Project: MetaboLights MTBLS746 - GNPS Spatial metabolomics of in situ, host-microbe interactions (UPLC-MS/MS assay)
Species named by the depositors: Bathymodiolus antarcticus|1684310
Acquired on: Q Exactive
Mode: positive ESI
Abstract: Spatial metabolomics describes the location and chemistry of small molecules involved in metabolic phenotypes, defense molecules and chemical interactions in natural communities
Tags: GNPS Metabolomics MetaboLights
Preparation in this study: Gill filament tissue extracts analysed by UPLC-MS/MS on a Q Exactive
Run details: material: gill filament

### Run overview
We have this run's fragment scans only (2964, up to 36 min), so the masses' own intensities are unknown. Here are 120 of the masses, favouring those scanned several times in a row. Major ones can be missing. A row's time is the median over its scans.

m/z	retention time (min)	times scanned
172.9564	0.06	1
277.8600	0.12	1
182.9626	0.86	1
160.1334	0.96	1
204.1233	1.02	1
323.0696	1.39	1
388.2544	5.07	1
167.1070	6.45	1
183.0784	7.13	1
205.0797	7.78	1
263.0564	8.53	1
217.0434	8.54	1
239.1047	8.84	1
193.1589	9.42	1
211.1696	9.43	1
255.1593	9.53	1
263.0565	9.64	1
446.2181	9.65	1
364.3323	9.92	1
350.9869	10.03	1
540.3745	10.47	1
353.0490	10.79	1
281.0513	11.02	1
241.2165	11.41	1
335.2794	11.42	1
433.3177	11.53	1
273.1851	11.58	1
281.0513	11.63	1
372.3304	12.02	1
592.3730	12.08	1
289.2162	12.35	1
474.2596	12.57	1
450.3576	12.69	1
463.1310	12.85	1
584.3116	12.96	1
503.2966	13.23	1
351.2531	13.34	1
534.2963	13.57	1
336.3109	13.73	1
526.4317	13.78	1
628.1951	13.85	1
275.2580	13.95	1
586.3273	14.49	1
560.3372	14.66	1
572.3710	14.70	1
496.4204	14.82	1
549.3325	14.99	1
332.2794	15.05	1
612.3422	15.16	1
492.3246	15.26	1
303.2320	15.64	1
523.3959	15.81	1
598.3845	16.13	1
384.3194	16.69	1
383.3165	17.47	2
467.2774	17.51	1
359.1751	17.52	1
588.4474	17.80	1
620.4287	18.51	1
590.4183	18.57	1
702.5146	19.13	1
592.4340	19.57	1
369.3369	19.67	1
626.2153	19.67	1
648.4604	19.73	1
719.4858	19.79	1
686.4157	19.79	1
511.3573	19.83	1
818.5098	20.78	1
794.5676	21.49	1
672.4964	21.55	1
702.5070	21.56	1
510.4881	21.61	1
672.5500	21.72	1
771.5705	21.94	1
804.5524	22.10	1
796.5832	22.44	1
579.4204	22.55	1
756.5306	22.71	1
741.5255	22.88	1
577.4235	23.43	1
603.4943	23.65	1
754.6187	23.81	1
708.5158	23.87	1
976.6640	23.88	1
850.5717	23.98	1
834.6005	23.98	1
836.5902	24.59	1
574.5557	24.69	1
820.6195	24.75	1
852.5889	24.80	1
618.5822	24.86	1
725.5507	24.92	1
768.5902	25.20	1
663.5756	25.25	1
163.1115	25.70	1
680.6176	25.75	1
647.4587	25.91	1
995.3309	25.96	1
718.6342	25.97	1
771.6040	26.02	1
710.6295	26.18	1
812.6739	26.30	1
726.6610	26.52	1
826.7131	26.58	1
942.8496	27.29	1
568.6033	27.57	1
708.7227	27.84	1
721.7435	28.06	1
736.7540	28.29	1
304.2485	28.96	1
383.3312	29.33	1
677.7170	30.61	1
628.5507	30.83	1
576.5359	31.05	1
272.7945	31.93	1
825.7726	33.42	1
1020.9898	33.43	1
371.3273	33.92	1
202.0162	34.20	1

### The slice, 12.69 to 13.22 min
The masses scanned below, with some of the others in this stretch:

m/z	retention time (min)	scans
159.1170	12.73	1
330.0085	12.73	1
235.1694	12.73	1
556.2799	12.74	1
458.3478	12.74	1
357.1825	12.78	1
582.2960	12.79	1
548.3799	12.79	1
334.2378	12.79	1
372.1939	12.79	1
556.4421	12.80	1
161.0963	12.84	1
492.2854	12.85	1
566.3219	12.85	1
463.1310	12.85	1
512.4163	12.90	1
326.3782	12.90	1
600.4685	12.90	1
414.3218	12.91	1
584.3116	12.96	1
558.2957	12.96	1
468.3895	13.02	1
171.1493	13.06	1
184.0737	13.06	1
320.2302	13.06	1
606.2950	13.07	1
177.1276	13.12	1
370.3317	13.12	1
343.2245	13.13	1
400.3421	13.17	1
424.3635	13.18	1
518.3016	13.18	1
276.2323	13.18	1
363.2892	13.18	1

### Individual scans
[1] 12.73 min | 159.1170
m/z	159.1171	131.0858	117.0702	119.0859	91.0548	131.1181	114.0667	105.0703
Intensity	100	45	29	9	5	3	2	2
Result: Ion formula C12H15+; adduct and structure open. Possibly formed in the source.
Assigned peaks: 159.1171 = C12H15+ precursor; 131.0858 = C10H11+ loss of C2H4; 119.0859 = C9H11+ loss of C3H4; 117.0702 = C9H9+ loss of C3H6; 105.0703 = C8H9+ loss of C4H6; 91.0548 = C7H7+ loss of C5H8

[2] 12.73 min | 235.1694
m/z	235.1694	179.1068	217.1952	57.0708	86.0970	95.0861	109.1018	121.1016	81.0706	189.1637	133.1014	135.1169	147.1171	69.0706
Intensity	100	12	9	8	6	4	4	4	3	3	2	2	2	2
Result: Neutral losses: CH2O2 to 189.1637, C4H8 to 179.1068. By mass alone: 147.1171 C11H15+, 135.1169 C10H15+, 133.1014 C10H13+, 121.1016 C9H13+, 109.1018 C8H13+, 95.0861 C7H11+, 86.0970 C5H12N+, 81.0706 C6H9+, 69.0706 C5H9+. No confident formula. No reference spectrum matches.

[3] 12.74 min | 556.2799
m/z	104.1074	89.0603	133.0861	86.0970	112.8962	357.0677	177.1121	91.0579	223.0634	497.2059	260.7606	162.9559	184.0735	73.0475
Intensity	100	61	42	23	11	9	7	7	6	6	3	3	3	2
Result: By mass alone: 133.0861 C6H13O3+, 104.1074 C5H14NO+, 89.0603 C4H9O2+, 86.0970 C5H12N+. Candidate ion formulas, none certain: C24H46NO11S+, score 0.28. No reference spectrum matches.

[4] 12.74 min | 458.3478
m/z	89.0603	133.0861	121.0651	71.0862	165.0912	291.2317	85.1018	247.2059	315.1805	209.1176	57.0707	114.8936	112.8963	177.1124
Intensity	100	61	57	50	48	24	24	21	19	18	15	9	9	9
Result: Tentatively CCCCCCCCCc1ccc(OCCOCCOCCOCCOCCO)cc1 or a related isomer (C25H44O6, [M+NH4]+). Class: Benzene and substituted derivatives.
Assigned peaks: 315.1805 = C16H27O6+ loss of C9H21N; 247.2059 = C17H27O+; 209.1176 = C12H17O3+; 165.0912 = C10H13O2+; 121.0651 = C8H9O+; 85.1018 = C6H13+; 71.0862 = C5H11+; 57.0707 = C4H9+
Possible structures for C25H44O6 [M+NH4]+ (probability): CCCCCCCCCc1ccc(OCCOCCOCCOCCOCCO)cc1, p=0.17; CCCCCCC(C)(C)c1ccc(OCCOCCOCCOCCOCCO)cc1, p=0.13; not listed, p=0.70

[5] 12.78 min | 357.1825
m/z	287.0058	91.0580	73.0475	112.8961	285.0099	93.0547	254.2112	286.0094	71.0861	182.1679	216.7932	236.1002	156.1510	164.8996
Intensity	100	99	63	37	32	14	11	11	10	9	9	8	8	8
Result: By mass alone: 93.0547 C3H9O3+, 71.0861 C5H11+. No confident formula. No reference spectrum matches.

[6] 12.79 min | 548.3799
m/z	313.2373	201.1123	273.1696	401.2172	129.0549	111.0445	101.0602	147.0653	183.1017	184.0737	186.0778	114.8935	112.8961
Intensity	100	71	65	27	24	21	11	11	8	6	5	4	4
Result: Likely formula C28H50O9 ([M+NH4]+, ion C28H54NO9+).

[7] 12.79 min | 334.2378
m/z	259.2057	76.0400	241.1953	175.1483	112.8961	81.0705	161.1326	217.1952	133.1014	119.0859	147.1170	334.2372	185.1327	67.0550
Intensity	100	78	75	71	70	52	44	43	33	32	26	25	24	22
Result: A weak lead: FA 18:4 amide of glycine, C20H31NO3, [M+H]+.
Assigned peaks: 334.2372 = C20H32NO3+ precursor; 259.2057 = C18H27O+ loss of C2H5NO2; 241.1953 = C18H25+ loss of C2H7NO3; 217.1952 = C16H25+ loss of C4H7NO3; 185.1327 = C14H17+ loss of C6H15NO3; 175.1483 = C13H19+ loss of C7H13NO3; 161.1326 = C12H17+ loss of C8H15NO3; 147.1170 = C11H15+ loss of C9H17NO3; 133.1014 = C10H13+; 119.0859 = C9H11+; 81.0705 = C6H9+; 76.0400 = C2H6NO2+; 67.0550 = C5H7+

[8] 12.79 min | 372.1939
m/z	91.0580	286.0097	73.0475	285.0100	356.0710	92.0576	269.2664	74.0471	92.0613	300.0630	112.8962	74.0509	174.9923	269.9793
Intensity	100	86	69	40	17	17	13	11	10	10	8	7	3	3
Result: Appears at about the same time as scan 7, and together they fit one molecule, C20H31NO3, as [M+H]+ there and [M+K]+ here. Without that clue: Likely metal adduct ion.

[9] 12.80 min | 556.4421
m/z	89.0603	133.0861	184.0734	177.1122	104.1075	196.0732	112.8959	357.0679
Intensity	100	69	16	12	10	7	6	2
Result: Likely Octaethylene glycol monododecyl ether, CCCCCCCCCCCCOCCOCCOCCOCCOCCOCCOCCOCCO or a close isomer (C28H58O9, [M+NH4]+). Class: Organooxygen compounds.
Assigned peaks: 177.1122 = C8H17O4+; 133.0861 = C6H13O3+; 89.0603 = C4H9O2+

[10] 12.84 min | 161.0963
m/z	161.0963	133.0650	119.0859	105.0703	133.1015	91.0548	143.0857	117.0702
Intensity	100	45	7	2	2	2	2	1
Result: Ion formula C11H13O+; adduct and structure open.
Assigned peaks: 161.0963 = C11H13O+ precursor; 133.1015 = C10H13+ loss of CO; 133.0650 = C9H9O+ loss of C2H4; 119.0859 = C9H11+ loss of C2H2O; 105.0703 = C8H9+ loss of C3H4O

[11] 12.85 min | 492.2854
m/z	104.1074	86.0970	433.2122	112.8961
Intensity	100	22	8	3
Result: A weak lead: LPC O-14:0, C22H48NO6P, [M+K]+.
Assigned peaks: 433.2122 = C19H39KO6P+ loss of C3H9N; 104.1074 = C5H14NO+; 86.0970 = C5H12N+

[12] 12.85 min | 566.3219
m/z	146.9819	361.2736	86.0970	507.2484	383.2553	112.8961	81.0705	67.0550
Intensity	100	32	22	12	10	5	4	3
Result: Likely formula C28H50NO7P ([M+Na]+, ion C28H50NNaO7P+). Class: Glycerophospholipids.
Assigned peaks: 507.2484 = C25H41NaO7P+ loss of C3H9N; 361.2736 = C21H38NaO3+; 146.9819 = C2H5NaO4P+; 86.0970 = C5H12N+

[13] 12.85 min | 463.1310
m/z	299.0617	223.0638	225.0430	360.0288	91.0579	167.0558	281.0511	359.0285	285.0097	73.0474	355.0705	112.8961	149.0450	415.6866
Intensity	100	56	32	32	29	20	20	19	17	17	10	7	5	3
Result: No confident formula. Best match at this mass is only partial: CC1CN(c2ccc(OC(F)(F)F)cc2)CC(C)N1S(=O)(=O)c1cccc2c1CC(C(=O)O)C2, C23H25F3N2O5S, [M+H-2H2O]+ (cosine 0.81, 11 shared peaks).

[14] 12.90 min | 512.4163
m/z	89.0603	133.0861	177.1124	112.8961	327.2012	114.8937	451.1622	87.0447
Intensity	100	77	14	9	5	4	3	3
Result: Likely formula C26H54O8 ([M+NH4]+, ion C26H58NO8+).
Assigned peaks: 177.1124 = C8H17O4+; 133.0861 = C6H13O3+; 89.0603 = C4H9O2+

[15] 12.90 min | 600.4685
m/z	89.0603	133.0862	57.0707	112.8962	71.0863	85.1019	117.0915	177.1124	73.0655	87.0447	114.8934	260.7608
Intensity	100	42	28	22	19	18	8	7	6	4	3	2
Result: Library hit: Polidocanol; C30H62O10; [M+NH4]+; CCCCCCCCCCCCOCCOCCOCCOCCOCCOCCOCCOCCOCCO. The spectrum does not place double bonds or branches.
Assigned peaks: 177.1124 = C8H17O4+; 133.0862 = C6H13O3+; 117.0915 = C6H13O2+; 89.0603 = C4H9O2+; 85.1019 = C6H13+; 73.0655 = C4H9O+; 71.0863 = C5H11+; 57.0707 = C4H9+

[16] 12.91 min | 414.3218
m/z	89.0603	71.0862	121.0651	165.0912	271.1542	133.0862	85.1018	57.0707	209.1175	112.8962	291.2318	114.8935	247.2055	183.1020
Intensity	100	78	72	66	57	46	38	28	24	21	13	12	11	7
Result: Tentatively nonoxynol 4, CCCCCCCCCc1ccc(OCCOCCOCCOCCO)cc1 or a related isomer (C23H40O5, [M+NH4]+).
Assigned peaks: 271.1542 = C14H23O5+ loss of C9H21N; 209.1175 = C12H17O3+; 183.1020 = C10H15O3+; 165.0912 = C10H13O2+; 121.0651 = C8H9O+; 85.1018 = C6H13+; 71.0862 = C5H11+; 57.0707 = C4H9+

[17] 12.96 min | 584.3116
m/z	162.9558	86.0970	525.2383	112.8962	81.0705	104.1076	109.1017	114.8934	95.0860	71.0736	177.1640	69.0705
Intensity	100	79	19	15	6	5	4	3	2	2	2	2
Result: Neutral losses: C3H9N to 525.2383. By mass alone: 86.0970 C5H12N+, 81.0705 C6H9+. No confident formula. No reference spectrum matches.

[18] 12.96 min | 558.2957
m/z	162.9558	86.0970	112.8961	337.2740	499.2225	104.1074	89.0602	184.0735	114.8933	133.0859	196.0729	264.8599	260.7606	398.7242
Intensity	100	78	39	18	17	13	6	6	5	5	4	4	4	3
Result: Likely formula C26H50NO7P ([M+K]+, ion C26H50KNO7P+).
Assigned peaks: 499.2225 = C23H41KO7P+ loss of C3H9N; 337.2740 = C21H37O3+; 162.9558 = C2H5KO4P+; 104.1074 = C5H14NO+; 86.0970 = C5H12N+

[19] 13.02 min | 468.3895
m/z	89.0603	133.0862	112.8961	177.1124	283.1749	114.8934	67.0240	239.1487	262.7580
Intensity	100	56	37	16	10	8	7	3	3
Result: Likely formula C24H50O7 ([M+NH4]+, ion C24H54NO7+). Class: Organooxygen compounds.
Possible structures for C24H50O7 [M+NH4]+ (probability): Hexaethylene glycol monododecyl ether, CCCCCCCCCCCCOCCOCCOCCOCCOCCOCCO, p=0.14; CCCCCCCCCCC(C)OCCOCCOCCOCCOCCOCCO (in silico), p=0.10; CC(C)CC(C)CC(CC(C)C)OCCOCCOCCOCCOCCOCCO, p=0.05; not listed, p=0.71

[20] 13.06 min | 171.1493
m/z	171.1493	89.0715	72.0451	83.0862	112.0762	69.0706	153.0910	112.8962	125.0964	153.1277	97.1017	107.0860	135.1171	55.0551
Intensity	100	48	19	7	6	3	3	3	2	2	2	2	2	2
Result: Tentatively 3-Cyclohexyl-1,1-dimethylurea, CN(C)C(=O)NC1CCCCC1 or a related isomer (C9H18N2O, [M+H]+).
Assigned peaks: 171.1493 = C9H19N2O+ precursor; 125.0964 = C8H13O+ loss of CH6N2; 112.0762 = C6H10NO+ loss of C3H9N; 89.0715 = C3H9N2O+ loss of C6H10; 83.0862 = C6H11+ loss of C3H8N2O; 72.0451 = C3H6NO+ loss of C6H13N; 69.0706 = C5H9+ loss of C4H10N2O
Possible structures for C9H18N2O [M+H]+ (probability): 3-Cyclohexyl-1,1-dimethylurea, CN(C)C(=O)NC1CCCCC1, p=0.32; not listed, p=0.68

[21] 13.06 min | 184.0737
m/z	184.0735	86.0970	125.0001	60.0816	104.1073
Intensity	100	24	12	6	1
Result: Ion formula C5H15NO4P+; adduct and structure open.
Assigned peaks: 184.0735 = C5H15NO4P+ precursor; 125.0001 = C2H6O4P+ loss of C3H9N; 86.0970 = C5H12N+ loss of H3PO4; 60.0816 = C3H10N+ loss of C2H5O4P
Possible structures for C5H14NO4P [M]+ (probability): Phosphocholine, C[N+](C)(C)CCOP(=O)([O-])O, p=0.48; not listed, p=0.52

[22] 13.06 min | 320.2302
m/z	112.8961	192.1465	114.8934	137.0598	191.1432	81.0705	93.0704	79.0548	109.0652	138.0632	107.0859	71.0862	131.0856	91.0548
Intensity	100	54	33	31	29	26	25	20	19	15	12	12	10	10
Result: By mass alone: 109.0652 C7H9O+, 107.0859 C8H11+, 93.0704 C7H9+, 91.0548 C7H7+, 81.0705 C6H9+, 79.0548 C6H7+, 71.0862 C5H11+. No confident formula. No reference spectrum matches.

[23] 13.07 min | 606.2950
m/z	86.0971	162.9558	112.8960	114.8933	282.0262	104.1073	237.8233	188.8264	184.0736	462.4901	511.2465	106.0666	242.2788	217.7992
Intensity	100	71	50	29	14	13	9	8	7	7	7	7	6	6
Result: By mass alone: 104.1073 C5H14NO+, 86.0971 C5H12N+. No confident formula. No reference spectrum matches.

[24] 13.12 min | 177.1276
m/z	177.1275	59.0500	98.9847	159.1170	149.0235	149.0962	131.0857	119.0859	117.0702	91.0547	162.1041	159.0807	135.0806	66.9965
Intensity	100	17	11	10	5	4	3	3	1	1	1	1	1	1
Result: Ion formula C12H17O+; adduct and structure open.
Assigned peaks: 177.1275 = C12H17O+ precursor; 159.1170 = C12H15+ loss of H2O; 149.0962 = C10H13O+ loss of C2H4; 135.0806 = C9H11O+ loss of C3H6; 131.0857 = C10H11+ loss of C2H6O; 119.0859 = C9H11+ loss of C3H6O; 117.0702 = C9H9+ loss of C3H8O; 91.0547 = C7H7+ loss of C5H10O; 59.0500 = C3H7O+ loss of C9H10

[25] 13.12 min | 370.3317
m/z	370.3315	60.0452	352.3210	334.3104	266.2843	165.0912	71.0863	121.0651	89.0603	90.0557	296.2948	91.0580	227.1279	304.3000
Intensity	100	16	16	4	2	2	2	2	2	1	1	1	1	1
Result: Ion formula C22H44NO3+; adduct and structure open.
Assigned peaks: 370.3315 = C22H44NO3+ precursor; 304.3000 = C21H38N+; 266.2843 = C18H36N+ loss of C4H8O3; 165.0912 = C10H13O2+; 121.0651 = C8H9O+; 90.0557 = C3H8NO2+; 71.0863 = C5H11+; 60.0452 = C2H6NO+

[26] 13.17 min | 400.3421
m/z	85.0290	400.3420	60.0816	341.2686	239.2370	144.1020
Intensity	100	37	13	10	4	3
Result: Ion formula C23H46NO4+; adduct and structure open. Class: Fatty Acyls.
Assigned peaks: 400.3420 = C23H46NO4+ precursor; 85.0290 = C4H5O2+; 60.0816 = C3H10N+

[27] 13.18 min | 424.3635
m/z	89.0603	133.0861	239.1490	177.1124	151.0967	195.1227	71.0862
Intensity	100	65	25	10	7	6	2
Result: Likely Laureth-5, CCCCCCCCCCCCOCCOCCOCCOCCOCCO or a close isomer (C22H46O6, [M+NH4]+).
Assigned peaks: 239.1490 = C10H23O6+ loss of C12H27N; 195.1227 = C8H19O5+; 151.0967 = C6H15O4+
Possible structures for C22H46O6 [M+NH4]+ (probability): Laureth-5, CCCCCCCCCCCCOCCOCCOCCOCCOCCO, p=0.49; CCCCCCCCCCC(C)OCCOCCOCCOCCOCCO, p=0.17; CCCCCCCCCC(CC)OCCOCCOCCOCCOCCO, p=0.09; CCCCCCCC(CCCC)OCCOCCOCCOCCOCCO, p=0.04; not listed, p=0.21

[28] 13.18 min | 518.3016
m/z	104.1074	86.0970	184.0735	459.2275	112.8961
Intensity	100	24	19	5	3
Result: By mass alone: 104.1074 C5H14NO+, 86.0970 C5H12N+. No confident formula. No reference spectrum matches.

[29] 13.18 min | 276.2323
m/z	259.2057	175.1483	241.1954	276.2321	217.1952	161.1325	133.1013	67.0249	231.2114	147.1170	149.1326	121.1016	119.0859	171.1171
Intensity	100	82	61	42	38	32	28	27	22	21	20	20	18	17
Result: Ion formula C18H30NO+; adduct and structure open.
Assigned peaks: 276.2321 = C18H30NO+ precursor; 259.2057 = C18H27O+ loss of NH3; 241.1954 = C18H25+ loss of H2O + NH3; 231.2114 = C17H27+ loss of CH3NO; 217.1952 = C16H25+ loss of C2H5NO; 175.1483 = C13H19+ loss of C5H11NO; 161.1325 = C12H17+ loss of C6H13NO; 149.1326 = C11H17+ loss of C7H13NO; 147.1170 = C11H15+ loss of C7H15NO; 133.1013 = C10H13+ loss of C8H17NO; 121.1016 = C9H13+ loss of C9H17NO; 119.0859 = C9H11+ loss of C9H19NO

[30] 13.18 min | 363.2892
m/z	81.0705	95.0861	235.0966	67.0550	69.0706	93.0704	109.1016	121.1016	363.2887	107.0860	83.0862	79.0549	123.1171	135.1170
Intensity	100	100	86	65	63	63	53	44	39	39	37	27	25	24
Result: Likely formula C23H40O4 ([M+H-H2O]+, ion C23H39O3+).
Assigned peaks: 363.2887 = C23H39O3+ precursor; 135.1170 = C10H15+; 123.1171 = C9H15+; 121.1016 = C9H13+; 109.1016 = C8H13+; 107.0860 = C8H11+; 95.0861 = C7H11+; 93.0704 = C7H9+; 83.0862 = C6H11+; 81.0705 = C6H9+; 79.0549 = C6H7+; 69.0706 = C5H9+; 67.0550 = C5H7+

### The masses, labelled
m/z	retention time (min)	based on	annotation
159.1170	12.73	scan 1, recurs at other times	C12H15+ (perhaps background, or a peak's tail)
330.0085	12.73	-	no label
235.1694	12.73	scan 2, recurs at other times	no label (perhaps background, or a peak's tail)
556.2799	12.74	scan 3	no label
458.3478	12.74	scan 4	tentatively CCCCCCCCCc1ccc(OCCOCCOCCOCCOCCO)cc1 or an isomer, C25H44O6 [M+NH4]+, usually a lab contaminant
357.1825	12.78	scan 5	no label
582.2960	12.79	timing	probably [M+K]+ of the molecule that gives 566.3219 (C28H50NO7P)
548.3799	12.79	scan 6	probably C28H50O9 [M+NH4]+
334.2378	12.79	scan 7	tentatively FA 18:4 amide of glycine, C20H31NO3 [M+H]+
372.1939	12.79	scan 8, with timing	probably [M+K]+ of the molecule that gives 334.2378 (tentatively FA 18:4 amide of glycine)
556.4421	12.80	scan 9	likely Octaethylene glycol monododecyl ether or an isomer, C28H58O9 [M+NH4]+, usually a lab contaminant
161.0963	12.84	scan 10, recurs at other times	C11H13O+ (perhaps background, or a peak's tail)
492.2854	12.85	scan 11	tentatively LPC O-14:0, C22H48NO6P [M+K]+
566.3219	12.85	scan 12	probably C28H50NO7P [M+Na]+
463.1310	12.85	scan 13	no label
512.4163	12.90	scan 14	probably C26H54O8 [M+NH4]+, in a PEG-type series, so probably a contaminant
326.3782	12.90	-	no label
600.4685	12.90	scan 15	putatively Polidocanol or an isomer, C30H62O10 [M+NH4]+, usually a lab contaminant
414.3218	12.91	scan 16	tentatively nonoxynol 4 or an isomer, C23H40O5 [M+NH4]+, usually a lab contaminant
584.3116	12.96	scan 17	no label
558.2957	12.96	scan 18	probably C26H50NO7P [M+K]+
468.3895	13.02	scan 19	probably C24H50O7 [M+NH4]+, in a PEG-type series, so probably a contaminant
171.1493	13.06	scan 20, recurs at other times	tentatively 3-Cyclohexyl-1,1-dimethylurea or an isomer, C9H18N2O [M+H]+ (perhaps background, or a peak's tail)
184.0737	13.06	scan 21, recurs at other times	C5H15NO4P+ (perhaps background, or a peak's tail)
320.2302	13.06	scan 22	no label
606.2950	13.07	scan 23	no label
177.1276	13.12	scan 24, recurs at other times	C12H17O+ (perhaps background, or a peak's tail)
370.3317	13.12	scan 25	C22H44NO3+
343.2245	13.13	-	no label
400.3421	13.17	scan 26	C23H46NO4+
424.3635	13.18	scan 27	likely Laureth-5 or an isomer, C22H46O6 [M+NH4]+, usually a lab contaminant
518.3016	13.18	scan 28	no label
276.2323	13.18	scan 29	C18H30NO+
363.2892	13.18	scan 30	probably C23H40O4 [M+H-H2O]+

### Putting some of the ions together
- At 12.79 min, 2 masses probably come from one molecule, tentatively FA 18:4 amide of glycine (C20H31NO3): 334.2378 [M+H]+ and 372.1939 [M+K]+.
- At 12.85 min, 2 masses probably come from one molecule, C28H50NO7P: 566.3219 [M+Na]+ and 582.2960 [M+K]+.